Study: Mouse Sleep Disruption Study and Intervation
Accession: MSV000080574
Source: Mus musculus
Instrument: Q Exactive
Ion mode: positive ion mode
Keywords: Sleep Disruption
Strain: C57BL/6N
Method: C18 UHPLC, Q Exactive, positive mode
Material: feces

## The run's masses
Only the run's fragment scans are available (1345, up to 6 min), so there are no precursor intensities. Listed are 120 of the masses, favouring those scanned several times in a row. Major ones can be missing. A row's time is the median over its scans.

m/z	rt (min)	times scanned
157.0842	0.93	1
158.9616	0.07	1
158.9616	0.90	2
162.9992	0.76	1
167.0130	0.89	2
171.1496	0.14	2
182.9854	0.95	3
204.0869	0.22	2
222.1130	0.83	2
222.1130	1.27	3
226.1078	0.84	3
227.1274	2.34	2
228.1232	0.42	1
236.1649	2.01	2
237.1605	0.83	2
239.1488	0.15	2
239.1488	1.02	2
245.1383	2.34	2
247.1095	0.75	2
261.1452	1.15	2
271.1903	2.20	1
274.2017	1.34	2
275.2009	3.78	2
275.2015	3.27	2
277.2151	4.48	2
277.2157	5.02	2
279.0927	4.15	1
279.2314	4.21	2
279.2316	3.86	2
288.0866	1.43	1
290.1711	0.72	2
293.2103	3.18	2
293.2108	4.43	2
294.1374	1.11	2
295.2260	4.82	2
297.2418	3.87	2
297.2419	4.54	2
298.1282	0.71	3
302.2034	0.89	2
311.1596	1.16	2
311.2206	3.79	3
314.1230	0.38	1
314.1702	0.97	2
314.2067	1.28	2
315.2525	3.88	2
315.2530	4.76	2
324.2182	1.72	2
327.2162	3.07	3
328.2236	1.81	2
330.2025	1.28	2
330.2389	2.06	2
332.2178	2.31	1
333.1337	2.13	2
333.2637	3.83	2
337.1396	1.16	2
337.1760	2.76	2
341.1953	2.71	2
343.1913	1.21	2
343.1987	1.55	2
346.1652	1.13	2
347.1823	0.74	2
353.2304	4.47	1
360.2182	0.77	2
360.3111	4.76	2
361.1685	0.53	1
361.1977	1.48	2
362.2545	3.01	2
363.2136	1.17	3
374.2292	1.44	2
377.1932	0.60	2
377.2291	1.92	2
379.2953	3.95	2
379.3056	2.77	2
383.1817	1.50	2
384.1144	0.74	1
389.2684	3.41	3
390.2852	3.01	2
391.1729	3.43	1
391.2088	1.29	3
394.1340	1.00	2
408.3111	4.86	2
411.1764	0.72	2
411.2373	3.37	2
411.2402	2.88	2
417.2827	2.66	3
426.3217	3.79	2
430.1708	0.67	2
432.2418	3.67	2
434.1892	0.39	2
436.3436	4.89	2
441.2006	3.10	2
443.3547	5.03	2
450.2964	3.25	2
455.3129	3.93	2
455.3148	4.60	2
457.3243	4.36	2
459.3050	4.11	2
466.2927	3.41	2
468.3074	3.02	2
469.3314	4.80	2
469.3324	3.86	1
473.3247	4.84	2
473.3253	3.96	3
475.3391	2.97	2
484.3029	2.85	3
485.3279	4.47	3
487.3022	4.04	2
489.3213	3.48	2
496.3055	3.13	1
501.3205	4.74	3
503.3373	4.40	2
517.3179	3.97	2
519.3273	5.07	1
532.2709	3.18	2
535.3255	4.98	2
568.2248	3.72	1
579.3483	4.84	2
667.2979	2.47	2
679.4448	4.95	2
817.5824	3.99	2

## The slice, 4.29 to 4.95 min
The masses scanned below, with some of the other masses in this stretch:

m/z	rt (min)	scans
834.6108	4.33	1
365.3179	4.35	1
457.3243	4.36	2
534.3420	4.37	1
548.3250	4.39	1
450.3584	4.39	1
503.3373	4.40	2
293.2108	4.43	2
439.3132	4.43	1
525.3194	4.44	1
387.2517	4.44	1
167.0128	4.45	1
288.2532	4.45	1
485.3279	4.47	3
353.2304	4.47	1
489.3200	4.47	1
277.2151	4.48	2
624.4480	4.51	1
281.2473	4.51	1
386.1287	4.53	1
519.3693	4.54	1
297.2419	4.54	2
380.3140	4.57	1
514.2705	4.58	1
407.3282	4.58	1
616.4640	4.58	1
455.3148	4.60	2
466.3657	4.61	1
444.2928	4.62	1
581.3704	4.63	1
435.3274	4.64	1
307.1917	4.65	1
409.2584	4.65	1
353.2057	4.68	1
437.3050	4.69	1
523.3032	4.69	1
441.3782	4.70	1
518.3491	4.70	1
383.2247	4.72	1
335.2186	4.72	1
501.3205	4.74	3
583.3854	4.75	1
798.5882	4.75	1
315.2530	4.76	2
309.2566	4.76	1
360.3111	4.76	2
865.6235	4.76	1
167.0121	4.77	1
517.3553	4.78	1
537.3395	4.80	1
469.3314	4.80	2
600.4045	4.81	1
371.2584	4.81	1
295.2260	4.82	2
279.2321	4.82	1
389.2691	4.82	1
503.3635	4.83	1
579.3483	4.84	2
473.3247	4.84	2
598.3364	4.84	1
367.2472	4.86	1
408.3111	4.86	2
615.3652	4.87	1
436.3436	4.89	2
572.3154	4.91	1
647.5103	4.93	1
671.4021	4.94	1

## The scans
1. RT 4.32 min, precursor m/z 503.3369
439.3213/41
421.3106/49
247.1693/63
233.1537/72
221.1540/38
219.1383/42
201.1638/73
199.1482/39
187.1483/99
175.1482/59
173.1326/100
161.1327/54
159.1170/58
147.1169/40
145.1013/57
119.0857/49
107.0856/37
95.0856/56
[M+H]+, C30H46O6, CC1CCC2(C(=O)O)CCC3(C)C(=CCC4C5(C)CCC(O)C(C)(C(=O)O)C5CCC43C)C2C1(C)O, ilexgeninA [level 2].
Assigned peaks:
  m/z 439.3213 C29H43O3+ (loss of CH2O2 + H2O)
  m/z 421.3106 C29H41O2+
  m/z 247.1693 C16H23O2+
  m/z 221.1540 C14H21O2+
  m/z 219.1383 C14H19O2+
  m/z 201.1638 C15H21+
  m/z 199.1482 C15H19+
  m/z 187.1483 C14H19+
  m/z 175.1482 C13H19+
  m/z 173.1326 C13H17+
  m/z 161.1327 C12H17+
  m/z 159.1170 C12H15+
  m/z 147.1169 C11H15+
  m/z 145.1013 C11H13+
  m/z 119.0857 C9H11+
  m/z 107.0856 C8H11+
  m/z 95.0856 C7H11+

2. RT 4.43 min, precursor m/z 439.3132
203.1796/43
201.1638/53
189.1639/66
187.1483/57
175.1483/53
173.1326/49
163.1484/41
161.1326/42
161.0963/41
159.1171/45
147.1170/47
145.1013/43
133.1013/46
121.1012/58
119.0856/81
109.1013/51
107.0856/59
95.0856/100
Formula only (level 4): ion C28H40FN2O+; adduct uncertain.
Assigned peaks:
  m/z 203.1796 C15H23+
  m/z 201.1638 C15H21+
  m/z 189.1639 C14H21+
  m/z 187.1483 C14H19+
  m/z 175.1483 C13H19+
  m/z 173.1326 C13H17+
  m/z 163.1484 C12H19+
  m/z 161.1326 C12H17+
  m/z 161.0963 C11H13O+
  m/z 159.1171 C12H15+
  m/z 147.1170 C11H15+
  m/z 145.1013 C11H13+
  m/z 133.1013 C10H13+
  m/z 119.0856 C9H11+
  m/z 109.1013 C8H13+
  m/z 107.0856 C8H11+
  m/z 95.0856 C7H11+

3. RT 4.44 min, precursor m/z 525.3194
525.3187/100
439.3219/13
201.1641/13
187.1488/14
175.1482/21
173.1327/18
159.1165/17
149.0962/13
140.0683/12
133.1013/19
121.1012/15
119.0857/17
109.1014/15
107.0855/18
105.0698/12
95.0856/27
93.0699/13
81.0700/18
Elutes with scan 1, and the two masses fit one molecule, C30H46O6, as [M+H]+ there and [M+Na]+ here. The ion is then C30H46NaO6+.
Assigned peaks:
  m/z 525.3187 C30H46NaO6+ (precursor)
  m/z 439.3219 C29H43O3+ (loss of CH3NaO3)
  m/z 201.1641 C15H21+
  m/z 187.1488 C14H19+
  m/z 175.1482 C13H19+
  m/z 173.1327 C13H17+
  m/z 159.1165 C12H15+
  m/z 149.0962 C10H13O+
  m/z 133.1013 C10H13+
  m/z 119.0857 C9H11+
  m/z 109.1014 C8H13+
  m/z 107.0855 C8H11+
  m/z 105.0698 C8H9+
  m/z 95.0856 C7H11+
  m/z 93.0699 C7H9+
  m/z 81.0700 C6H9+
Candidates for C30H46O6 [M+Na]+, with the chance of each:
  Medicagenic acid, CC1(C)CCC2(C(=O)O)CCC3(C)C(=CCC4C5(C)CC(O)C(O)C(C)(C(=O)O)C5CCC43C)C2C1 0.08
  CC1(C(=O)O)CCC2(C)CCC3(C)C(=CC(=O)C4C(C)(CCC(=O)O)C(C(C)(C)O)CCC43C)C2C1 0.04
  none of these 0.88

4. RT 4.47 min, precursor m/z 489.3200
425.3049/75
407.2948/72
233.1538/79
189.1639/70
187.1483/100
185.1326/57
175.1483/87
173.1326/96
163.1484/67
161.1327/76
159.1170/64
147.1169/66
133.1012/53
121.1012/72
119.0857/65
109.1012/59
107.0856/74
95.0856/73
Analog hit: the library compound | CC1CCC2(C(=O)O)CCC3(C)C(=CCC4C5(C)C(O)C(O)C(O)C(C)(C)C5CCC43C)C2C1(C)O | [M+H]+ | delta -16.0313 | -CH4. Likely C29H44O6, observed as [M+H]+. The link is tentative.
Assigned peaks:
  m/z 425.3049 C28H41O3+ (loss of CH2O2 + H2O)
  m/z 407.2948 C28H39O2+
  m/z 189.1639 C14H21+
  m/z 187.1483 C14H19+
  m/z 185.1326 C14H17+
  m/z 175.1483 C13H19+
  m/z 173.1326 C13H17+
  m/z 163.1484 C12H19+
  m/z 161.1327 C12H17+
  m/z 159.1170 C12H15+
  m/z 147.1169 C11H15+
  m/z 133.1012 C10H13+
  m/z 119.0857 C9H11+
  m/z 107.0856 C8H11+
  m/z 95.0856 C7H11+

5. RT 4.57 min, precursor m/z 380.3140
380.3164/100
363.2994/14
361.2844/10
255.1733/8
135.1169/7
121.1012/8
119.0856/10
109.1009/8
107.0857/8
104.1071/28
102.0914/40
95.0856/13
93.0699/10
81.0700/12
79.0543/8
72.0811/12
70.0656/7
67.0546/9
Ion formula C23H42NO3+; adduct and structure open. (p = 1.00).
Assigned peaks:
  m/z 380.3164 C23H42NO3+ (precursor)
  m/z 135.1169 C10H15+
  m/z 119.0856 C9H11+
  m/z 109.1009 C8H13+
  m/z 107.0857 C8H11+
  m/z 104.1071 C5H14NO+
  m/z 102.0914 C5H12NO+
  m/z 95.0856 C7H11+
  m/z 93.0699 C7H9+
  m/z 81.0700 C6H9+
  m/z 79.0543 C6H7+
  m/z 72.0811 C4H10N+
  m/z 70.0656 C4H8N+
  m/z 67.0546 C5H7+

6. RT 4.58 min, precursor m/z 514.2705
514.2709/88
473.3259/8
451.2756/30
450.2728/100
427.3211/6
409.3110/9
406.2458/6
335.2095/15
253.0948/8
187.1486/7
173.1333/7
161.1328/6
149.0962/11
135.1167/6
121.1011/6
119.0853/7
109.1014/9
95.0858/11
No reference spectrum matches. Formula: undetermined. Fragments with one fitting formula: 173.1333 C13H17+, 161.1328 C12H17+, 135.1167 C10H15+, 119.0853 C9H11+, 109.1014 C8H13+, 95.0858 C7H11+.

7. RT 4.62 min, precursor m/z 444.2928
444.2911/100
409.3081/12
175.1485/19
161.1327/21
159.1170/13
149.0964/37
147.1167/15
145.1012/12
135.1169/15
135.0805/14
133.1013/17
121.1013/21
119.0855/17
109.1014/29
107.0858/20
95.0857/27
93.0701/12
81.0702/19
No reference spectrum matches. Formula candidates: C27H42NO2S+ 0.17. Fragments with one fitting formula: 161.1327 C12H17+, 159.1170 C12H15+, 149.0964 C10H13O+, 147.1167 C11H15+, 145.1012 C11H13+, 135.1169 C10H15+, 133.1013 C10H13+, 119.0855 C9H11+, 109.1014 C8H13+, 107.0858 C8H11+, 95.0857 C7H11+, 93.0701 C7H9+, 81.0702 C6H9+.

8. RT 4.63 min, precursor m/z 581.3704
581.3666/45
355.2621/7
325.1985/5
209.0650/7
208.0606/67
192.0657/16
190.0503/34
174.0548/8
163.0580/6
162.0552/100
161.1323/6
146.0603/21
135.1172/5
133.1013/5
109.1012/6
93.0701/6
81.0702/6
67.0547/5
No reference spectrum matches. Formula: undetermined. Fragments with one fitting formula: 161.1323 C12H17+, 135.1172 C10H15+, 109.1012 C8H13+, 93.0701 C7H9+, 81.0702 C6H9+, 67.0547 C5H7+.

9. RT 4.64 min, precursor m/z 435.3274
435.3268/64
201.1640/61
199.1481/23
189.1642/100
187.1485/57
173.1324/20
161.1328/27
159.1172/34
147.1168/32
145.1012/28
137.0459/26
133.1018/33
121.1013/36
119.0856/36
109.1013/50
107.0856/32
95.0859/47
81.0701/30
Ion formula C30H43O2+; adduct and structure open. (p = 1.00).
Assigned peaks:
  m/z 435.3268 C30H43O2+ (precursor)
  m/z 201.1640 C15H21+
  m/z 199.1481 C15H19+
  m/z 189.1642 C14H21+
  m/z 187.1485 C14H19+
  m/z 173.1324 C13H17+
  m/z 161.1328 C12H17+
  m/z 159.1172 C12H15+
  m/z 147.1168 C11H15+
  m/z 145.1012 C11H13+
  m/z 133.1018 C10H13+
  m/z 119.0856 C9H11+
  m/z 109.1013 C8H13+
  m/z 107.0856 C8H11+
  m/z 95.0859 C7H11+
  m/z 81.0701 C6H9+

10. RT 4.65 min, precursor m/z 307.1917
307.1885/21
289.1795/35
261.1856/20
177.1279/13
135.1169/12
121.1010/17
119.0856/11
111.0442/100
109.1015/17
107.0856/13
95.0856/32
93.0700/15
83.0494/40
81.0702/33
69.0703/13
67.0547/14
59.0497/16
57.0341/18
A weak lead: FA 18:5;O2, C18H26O4, [M+H]+. (p = 0.52).
Assigned peaks:
  m/z 307.1885 C18H27O4+ (precursor)
  m/z 289.1795 C18H25O3+ (loss of H2O)
  m/z 261.1856 C17H25O2+ (loss of CH2O2)
  m/z 177.1279 C12H17O+ (loss of C6H10O3)
  m/z 135.1169 C10H15+ (loss of C8H12O4)
  m/z 119.0856 C9H11+ (loss of C9H16O4)
  m/z 111.0442 C6H7O2+ (loss of C12H20O2)
  m/z 109.1015 C8H13+ (loss of C10H14O4)
  m/z 107.0856 C8H11+
  m/z 95.0856 C7H11+
  m/z 93.0700 C7H9+
  m/z 83.0494 C5H7O+
  m/z 81.0702 C6H9+
  m/z 69.0703 C5H9+
  m/z 67.0547 C5H7+
  m/z 59.0497 C3H7O+
  m/z 57.0341 C3H5O+

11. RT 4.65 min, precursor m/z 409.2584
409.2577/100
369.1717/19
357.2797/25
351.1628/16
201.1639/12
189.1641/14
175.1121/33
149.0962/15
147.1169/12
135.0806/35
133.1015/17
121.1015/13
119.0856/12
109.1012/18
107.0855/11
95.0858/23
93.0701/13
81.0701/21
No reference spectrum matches. Formula: undetermined. Fragments with one fitting formula: 147.1169 C11H15+, 133.1015 C10H13+, 119.0856 C9H11+, 109.1012 C8H13+, 107.0855 C8H11+, 95.0858 C7H11+, 93.0701 C7H9+, 81.0701 C6H9+.

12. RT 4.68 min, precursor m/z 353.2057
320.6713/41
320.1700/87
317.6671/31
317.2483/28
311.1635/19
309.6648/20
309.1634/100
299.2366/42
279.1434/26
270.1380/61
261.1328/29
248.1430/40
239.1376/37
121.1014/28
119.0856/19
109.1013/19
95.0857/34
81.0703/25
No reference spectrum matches. Formula: undetermined. Fragments with one fitting formula: 119.0856 C9H11+, 109.1013 C8H13+, 95.0857 C7H11+, 81.0703 C6H9+.

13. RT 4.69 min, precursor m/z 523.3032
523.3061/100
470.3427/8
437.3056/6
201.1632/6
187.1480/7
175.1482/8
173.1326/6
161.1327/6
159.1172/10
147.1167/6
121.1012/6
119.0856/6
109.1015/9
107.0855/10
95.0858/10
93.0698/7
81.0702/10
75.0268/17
Likely formula C30H44O6 ([M+Na]+, ion C30H44NaO6+). This ion alone may not settle the call. (p = 0.92).
Assigned peaks:
  m/z 523.3061 C30H44NaO6+ (precursor)
  m/z 201.1632 C15H21+
  m/z 187.1480 C14H19+
  m/z 175.1482 C13H19+
  m/z 173.1326 C13H17+
  m/z 161.1327 C12H17+
  m/z 159.1172 C12H15+
  m/z 147.1167 C11H15+
  m/z 119.0856 C9H11+
  m/z 109.1015 C8H13+
  m/z 107.0855 C8H11+
  m/z 95.0858 C7H11+
  m/z 93.0698 C7H9+
  m/z 81.0702 C6H9+

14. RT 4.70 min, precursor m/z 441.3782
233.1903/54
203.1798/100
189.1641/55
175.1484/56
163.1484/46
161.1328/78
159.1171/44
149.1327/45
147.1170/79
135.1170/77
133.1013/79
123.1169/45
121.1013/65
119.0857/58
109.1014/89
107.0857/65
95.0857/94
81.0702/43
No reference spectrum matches. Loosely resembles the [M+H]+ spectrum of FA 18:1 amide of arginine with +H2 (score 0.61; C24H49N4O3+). Formula candidates: C24H49N4O3+ 0.61. Top candidate: [M+H]+ of C24H48N4O3. Under C24H49N4O3+: peaks explained: 233.1903 C16H25O+, 203.1798 C15H23+, 189.1641 C14H21+, 175.1484 C13H19+, 163.1484 C12H19+, 161.1328 C12H17+, 159.1171 C12H15+, 149.1327 C11H17+, 147.1170 C11H15+, 135.1170 C10H15+, 133.1013 C10H13+, 123.1169 C9H15+, 119.0857 C9H11+, 109.1014 C8H13+, 107.0857 C8H11+, 95.0857 C7H11+, 81.0702 C6H9+.

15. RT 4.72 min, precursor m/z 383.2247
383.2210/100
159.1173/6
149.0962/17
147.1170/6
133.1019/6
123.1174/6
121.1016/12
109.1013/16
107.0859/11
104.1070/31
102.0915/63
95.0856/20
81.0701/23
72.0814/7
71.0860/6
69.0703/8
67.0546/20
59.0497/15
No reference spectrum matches. Formula candidates: C22H28FN4O+ 0.83. Top candidate: [M+H]+ of C22H27FN4O. Under C22H28FN4O+: assigned product ions: 149.0962 C10H13O+, 147.1170 C11H15+, 123.1174 C9H15+, 109.1013 C8H13+, 104.1070 C5H14NO+, 102.0915 C5H12NO+, 95.0856 C7H11+, 81.0701 C6H9+, 72.0814 C4H10N+, 71.0860 C5H11+, 69.0703 C5H9+, 67.0546 C5H7+, 59.0497 C3H7O+.

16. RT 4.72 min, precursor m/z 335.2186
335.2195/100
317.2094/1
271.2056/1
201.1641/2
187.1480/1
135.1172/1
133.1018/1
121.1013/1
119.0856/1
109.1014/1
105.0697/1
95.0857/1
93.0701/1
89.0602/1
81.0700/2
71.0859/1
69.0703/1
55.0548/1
Ion formula C18H32NaO4+; adduct and structure open. This ion alone may not settle the call. (p = 0.90).
Assigned peaks:
  m/z 335.2195 C18H32NaO4+ (precursor)
  m/z 317.2094 C18H30NaO3+ (loss of H2O)
  m/z 201.1641 C15H21+
  m/z 135.1172 C10H15+
  m/z 133.1018 C10H13+
  m/z 119.0856 C9H11+
  m/z 109.1014 C8H13+
  m/z 105.0697 C8H9+
  m/z 95.0857 C7H11+
  m/z 93.0701 C7H9+
  m/z 81.0700 C6H9+
  m/z 71.0859 C5H11+
  m/z 69.0703 C5H9+
  m/z 55.0548 C4H7+

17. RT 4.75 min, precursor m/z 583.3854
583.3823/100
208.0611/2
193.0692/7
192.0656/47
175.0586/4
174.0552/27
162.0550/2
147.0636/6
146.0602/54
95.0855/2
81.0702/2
Best ion formula, uncertain: C30H56NaO9+. This ion alone may not settle the call. Much of the strong signal is not assigned to this ion.

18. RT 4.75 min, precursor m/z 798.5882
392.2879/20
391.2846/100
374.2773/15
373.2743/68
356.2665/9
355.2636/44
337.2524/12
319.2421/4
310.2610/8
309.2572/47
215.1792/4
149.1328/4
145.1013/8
[2M+NH4]+ of C24H38O4; probably 12-Ketolithocholic acid, CC(CCC(=O)O)C1CCC2C3CCC4CC(O)CCC4(C)C3CC(=O)C12C or a near isomer. This ion alone may not settle the call. (p = 0.78).
Assigned peaks:
  m/z 391.2846 C24H39O4+
  m/z 373.2743 C24H37O3+
  m/z 355.2636 C24H35O2+
  m/z 337.2524 C24H33O+
  m/z 319.2421 C24H31+
  m/z 309.2572 C23H33+
  m/z 149.1328 C11H17+
  m/z 145.1013 C11H13+

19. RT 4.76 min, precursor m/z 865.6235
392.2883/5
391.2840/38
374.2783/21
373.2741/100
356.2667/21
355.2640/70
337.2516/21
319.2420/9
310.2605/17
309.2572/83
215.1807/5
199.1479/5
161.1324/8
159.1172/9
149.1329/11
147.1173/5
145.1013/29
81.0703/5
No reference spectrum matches. Formula: undetermined. Fragments with one fitting formula: 161.1324 C12H17+, 159.1172 C12H15+, 149.1329 C11H17+, 147.1173 C11H15+, 145.1013 C11H13+.

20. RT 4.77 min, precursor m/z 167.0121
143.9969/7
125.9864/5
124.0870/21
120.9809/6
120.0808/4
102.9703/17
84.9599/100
Probably not a sample metabolite as such: calcium adduct ion, CaC5H7N2O2+. (p = 0.89)

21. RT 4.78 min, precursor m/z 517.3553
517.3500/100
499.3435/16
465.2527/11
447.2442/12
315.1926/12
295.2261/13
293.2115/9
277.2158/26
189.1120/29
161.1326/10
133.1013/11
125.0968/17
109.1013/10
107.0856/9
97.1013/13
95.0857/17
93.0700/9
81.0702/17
Best ion formula, uncertain: C31H49O6+. This ion alone may not settle the call. (p = 0.57).
Assigned peaks:
  m/z 517.3500 C31H49O6+ (precursor)
  m/z 499.3435 C31H47O5+ (loss of H2O)
  m/z 295.2261 C18H31O3+
  m/z 293.2115 C18H29O3+
  m/z 277.2158 C18H29O2+
  m/z 189.1120 C9H17O4+
  m/z 161.1326 C12H17+
  m/z 133.1013 C10H13+
  m/z 125.0968 C8H13O+
  m/z 109.1013 C8H13+
  m/z 107.0856 C8H11+
  m/z 97.1013 C7H13+
  m/z 95.0857 C7H11+
  m/z 93.0700 C7H9+
  m/z 81.0702 C6H9+

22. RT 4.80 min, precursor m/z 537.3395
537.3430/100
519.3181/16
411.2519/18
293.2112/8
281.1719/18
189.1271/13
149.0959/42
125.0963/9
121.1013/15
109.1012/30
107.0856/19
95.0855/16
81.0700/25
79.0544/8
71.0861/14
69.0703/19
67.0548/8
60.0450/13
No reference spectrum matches. Formula candidates: C25H49N2O10+ 0.09. Fragments with one fitting formula: 125.0963 C8H13O+, 109.1012 C8H13+, 107.0856 C8H11+, 95.0855 C7H11+, 81.0700 C6H9+, 79.0544 C6H7+, 71.0861 C5H11+, 69.0703 C5H9+, 67.0548 C5H7+, 60.0450 C2H6NO+.

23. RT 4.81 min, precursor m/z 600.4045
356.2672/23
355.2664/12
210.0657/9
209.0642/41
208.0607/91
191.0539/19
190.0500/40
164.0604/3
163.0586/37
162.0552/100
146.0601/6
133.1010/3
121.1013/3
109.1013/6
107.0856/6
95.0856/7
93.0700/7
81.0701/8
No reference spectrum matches. Formula: undetermined. Fragments with one fitting formula: 109.1013 C8H13+, 107.0856 C8H11+, 95.0856 C7H11+, 93.0700 C7H9+, 81.0701 C6H9+.

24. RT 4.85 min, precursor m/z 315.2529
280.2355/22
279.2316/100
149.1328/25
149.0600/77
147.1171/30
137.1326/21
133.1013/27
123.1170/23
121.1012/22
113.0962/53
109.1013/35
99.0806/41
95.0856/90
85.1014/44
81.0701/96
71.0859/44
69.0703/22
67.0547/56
A weak lead: FA 18:1;O2, C18H34O4, [M+H]+. (p = 0.50).
Assigned peaks:
  m/z 279.2316 C18H31O2+ (loss of 2 H2O)
  m/z 149.1328 C11H17+
  m/z 147.1171 C11H15+
  m/z 137.1326 C10H17+ (loss of C8H18O4)
  m/z 133.1013 C10H13+
  m/z 123.1170 C9H15+ (loss of C9H20O4)
  m/z 113.0962 C7H13O+
  m/z 109.1013 C8H13+
  m/z 99.0806 C6H11O+
  m/z 95.0856 C7H11+
  m/z 85.1014 C6H13+
  m/z 81.0701 C6H9+
  m/z 71.0859 C5H11+
  m/z 69.0703 C5H9+
  m/z 67.0547 C5H7+

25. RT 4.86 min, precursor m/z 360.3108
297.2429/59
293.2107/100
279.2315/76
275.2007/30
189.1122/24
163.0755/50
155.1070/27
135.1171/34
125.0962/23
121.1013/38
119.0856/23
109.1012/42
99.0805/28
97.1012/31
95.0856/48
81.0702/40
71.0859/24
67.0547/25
Likely formula C20H38O4 ([M+NH4]+, ion C20H42NO4+). (p = 0.76).
Assigned peaks:
  m/z 297.2429 C18H33O3+
  m/z 279.2315 C18H31O2+
  m/z 189.1122 C9H17O4+ (loss of C11H25N)
  m/z 155.1070 C9H15O2+
  m/z 135.1171 C10H15+
  m/z 125.0962 C8H13O+
  m/z 119.0856 C9H11+
  m/z 109.1012 C8H13+
  m/z 99.0805 C6H11O+
  m/z 97.1012 C7H13+
  m/z 95.0856 C7H11+
  m/z 81.0702 C6H9+
  m/z 71.0859 C5H11+
  m/z 67.0547 C5H7+

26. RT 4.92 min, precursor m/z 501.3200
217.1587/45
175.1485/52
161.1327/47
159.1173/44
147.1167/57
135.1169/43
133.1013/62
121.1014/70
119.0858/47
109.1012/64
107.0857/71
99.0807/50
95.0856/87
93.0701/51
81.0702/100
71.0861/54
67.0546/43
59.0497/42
This mass peaks at the same time as that of scan 13, and together they fit one molecule, C30H44O6, as [M+Na]+ there and [M+H]+ here. That would make the ion C30H45O6+.
Assigned peaks:
  m/z 217.1587 C15H21O+
  m/z 175.1485 C13H19+
  m/z 161.1327 C12H17+
  m/z 159.1173 C12H15+
  m/z 147.1167 C11H15+
  m/z 135.1169 C10H15+
  m/z 133.1013 C10H13+
  m/z 119.0858 C9H11+
  m/z 109.1012 C8H13+
  m/z 107.0857 C8H11+
  m/z 99.0807 C6H11O+
  m/z 95.0856 C7H11+
  m/z 93.0701 C7H9+
  m/z 81.0702 C6H9+
  m/z 71.0861 C5H11+
  m/z 67.0546 C5H7+
  m/z 59.0497 C3H7O+

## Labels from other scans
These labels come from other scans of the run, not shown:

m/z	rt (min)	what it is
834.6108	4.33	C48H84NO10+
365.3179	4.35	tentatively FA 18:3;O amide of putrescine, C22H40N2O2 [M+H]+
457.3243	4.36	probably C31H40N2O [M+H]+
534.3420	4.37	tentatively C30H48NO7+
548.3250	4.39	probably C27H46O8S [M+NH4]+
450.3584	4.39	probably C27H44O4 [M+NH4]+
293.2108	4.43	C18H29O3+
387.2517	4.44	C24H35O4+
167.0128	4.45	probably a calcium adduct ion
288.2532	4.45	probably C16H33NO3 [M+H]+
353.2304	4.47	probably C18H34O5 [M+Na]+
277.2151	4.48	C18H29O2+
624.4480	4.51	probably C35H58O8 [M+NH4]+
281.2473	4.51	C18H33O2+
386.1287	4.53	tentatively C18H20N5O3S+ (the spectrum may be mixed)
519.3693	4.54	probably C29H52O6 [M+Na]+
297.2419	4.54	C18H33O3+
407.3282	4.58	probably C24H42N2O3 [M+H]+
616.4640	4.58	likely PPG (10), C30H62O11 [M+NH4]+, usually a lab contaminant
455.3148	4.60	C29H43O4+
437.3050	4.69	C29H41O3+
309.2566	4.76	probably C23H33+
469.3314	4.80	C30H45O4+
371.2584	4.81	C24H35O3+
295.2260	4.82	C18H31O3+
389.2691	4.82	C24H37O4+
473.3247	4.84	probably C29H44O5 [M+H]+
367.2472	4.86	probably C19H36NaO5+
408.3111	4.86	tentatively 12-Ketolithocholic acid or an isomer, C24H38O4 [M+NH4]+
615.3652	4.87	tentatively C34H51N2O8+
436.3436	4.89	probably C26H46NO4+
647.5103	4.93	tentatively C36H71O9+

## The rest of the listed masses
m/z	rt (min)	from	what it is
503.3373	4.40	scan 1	putatively ilexgeninA, C30H46O6 [M+H]+
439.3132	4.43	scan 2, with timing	C28H40FN2O+, though it may just be [M+H-H2O]+ of the molecule that gives 457.3243 (C31H40N2O)
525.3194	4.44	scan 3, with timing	probably [M+Na]+ of the molecule that gives 503.3373 (putatively ilexgeninA)
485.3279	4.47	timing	probably [M+H-H2O]+ of the molecule that gives 503.3373 (putatively ilexgeninA)
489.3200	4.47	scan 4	probably C29H44O6 [M+H]+
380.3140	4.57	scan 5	C23H42NO3+
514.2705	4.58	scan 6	unknown
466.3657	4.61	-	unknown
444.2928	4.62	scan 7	unknown
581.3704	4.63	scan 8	unknown
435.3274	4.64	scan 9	C30H43O2+
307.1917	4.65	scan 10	tentatively FA 18:5;O2, C18H26O4 [M+H]+
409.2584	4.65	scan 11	unknown
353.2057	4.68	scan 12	unknown
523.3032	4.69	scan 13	probably C30H44O6 [M+Na]+
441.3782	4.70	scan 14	unknown
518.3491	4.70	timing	probably [M+NH4]+ of the molecule that gives 523.3032 (C30H44O6)
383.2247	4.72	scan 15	unknown
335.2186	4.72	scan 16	probably C18H32NaO4+
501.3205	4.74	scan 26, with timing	probably [M+H]+ of the molecule that gives 523.3032 (C30H44O6)
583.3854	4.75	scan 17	tentatively C30H56NaO9+ (the spectrum may be mixed)
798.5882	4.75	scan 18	likely 12-Ketolithocholic acid or an isomer, C24H38O4 [2M+NH4]+
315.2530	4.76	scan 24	tentatively FA 18:1;O2, C18H34O4 [M+H]+
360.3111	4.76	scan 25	probably C20H38O4 [M+NH4]+
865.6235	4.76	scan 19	unknown
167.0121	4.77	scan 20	probably a calcium adduct ion
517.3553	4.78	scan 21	tentatively C31H49O6+
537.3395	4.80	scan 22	unknown
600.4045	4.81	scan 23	unknown
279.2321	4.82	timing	probably [M+H-2H2O]+ of the molecule that gives 315.2530 (tentatively FA 18:1;O2)
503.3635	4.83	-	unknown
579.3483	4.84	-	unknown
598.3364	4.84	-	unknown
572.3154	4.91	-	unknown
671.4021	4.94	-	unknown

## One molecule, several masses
- At 4.40 min, 3 masses probably come from one molecule, putatively ilexgeninA (C30H46O6): 503.3373 [M+H]+, 525.3194 [M+Na]+ and 485.3279 [M+H-H2O]+.
- At 4.69 min, 3 masses probably come from one molecule, C30H44O6: 523.3032 [M+Na]+, 501.3205 [M+H]+ and 518.3491 [M+NH4]+.
- At 4.76 min, 2 masses probably come from one molecule, tentatively FA 18:1;O2 (C18H34O4): 315.2530 [M+H]+ and 279.2321 [M+H-2H2O]+.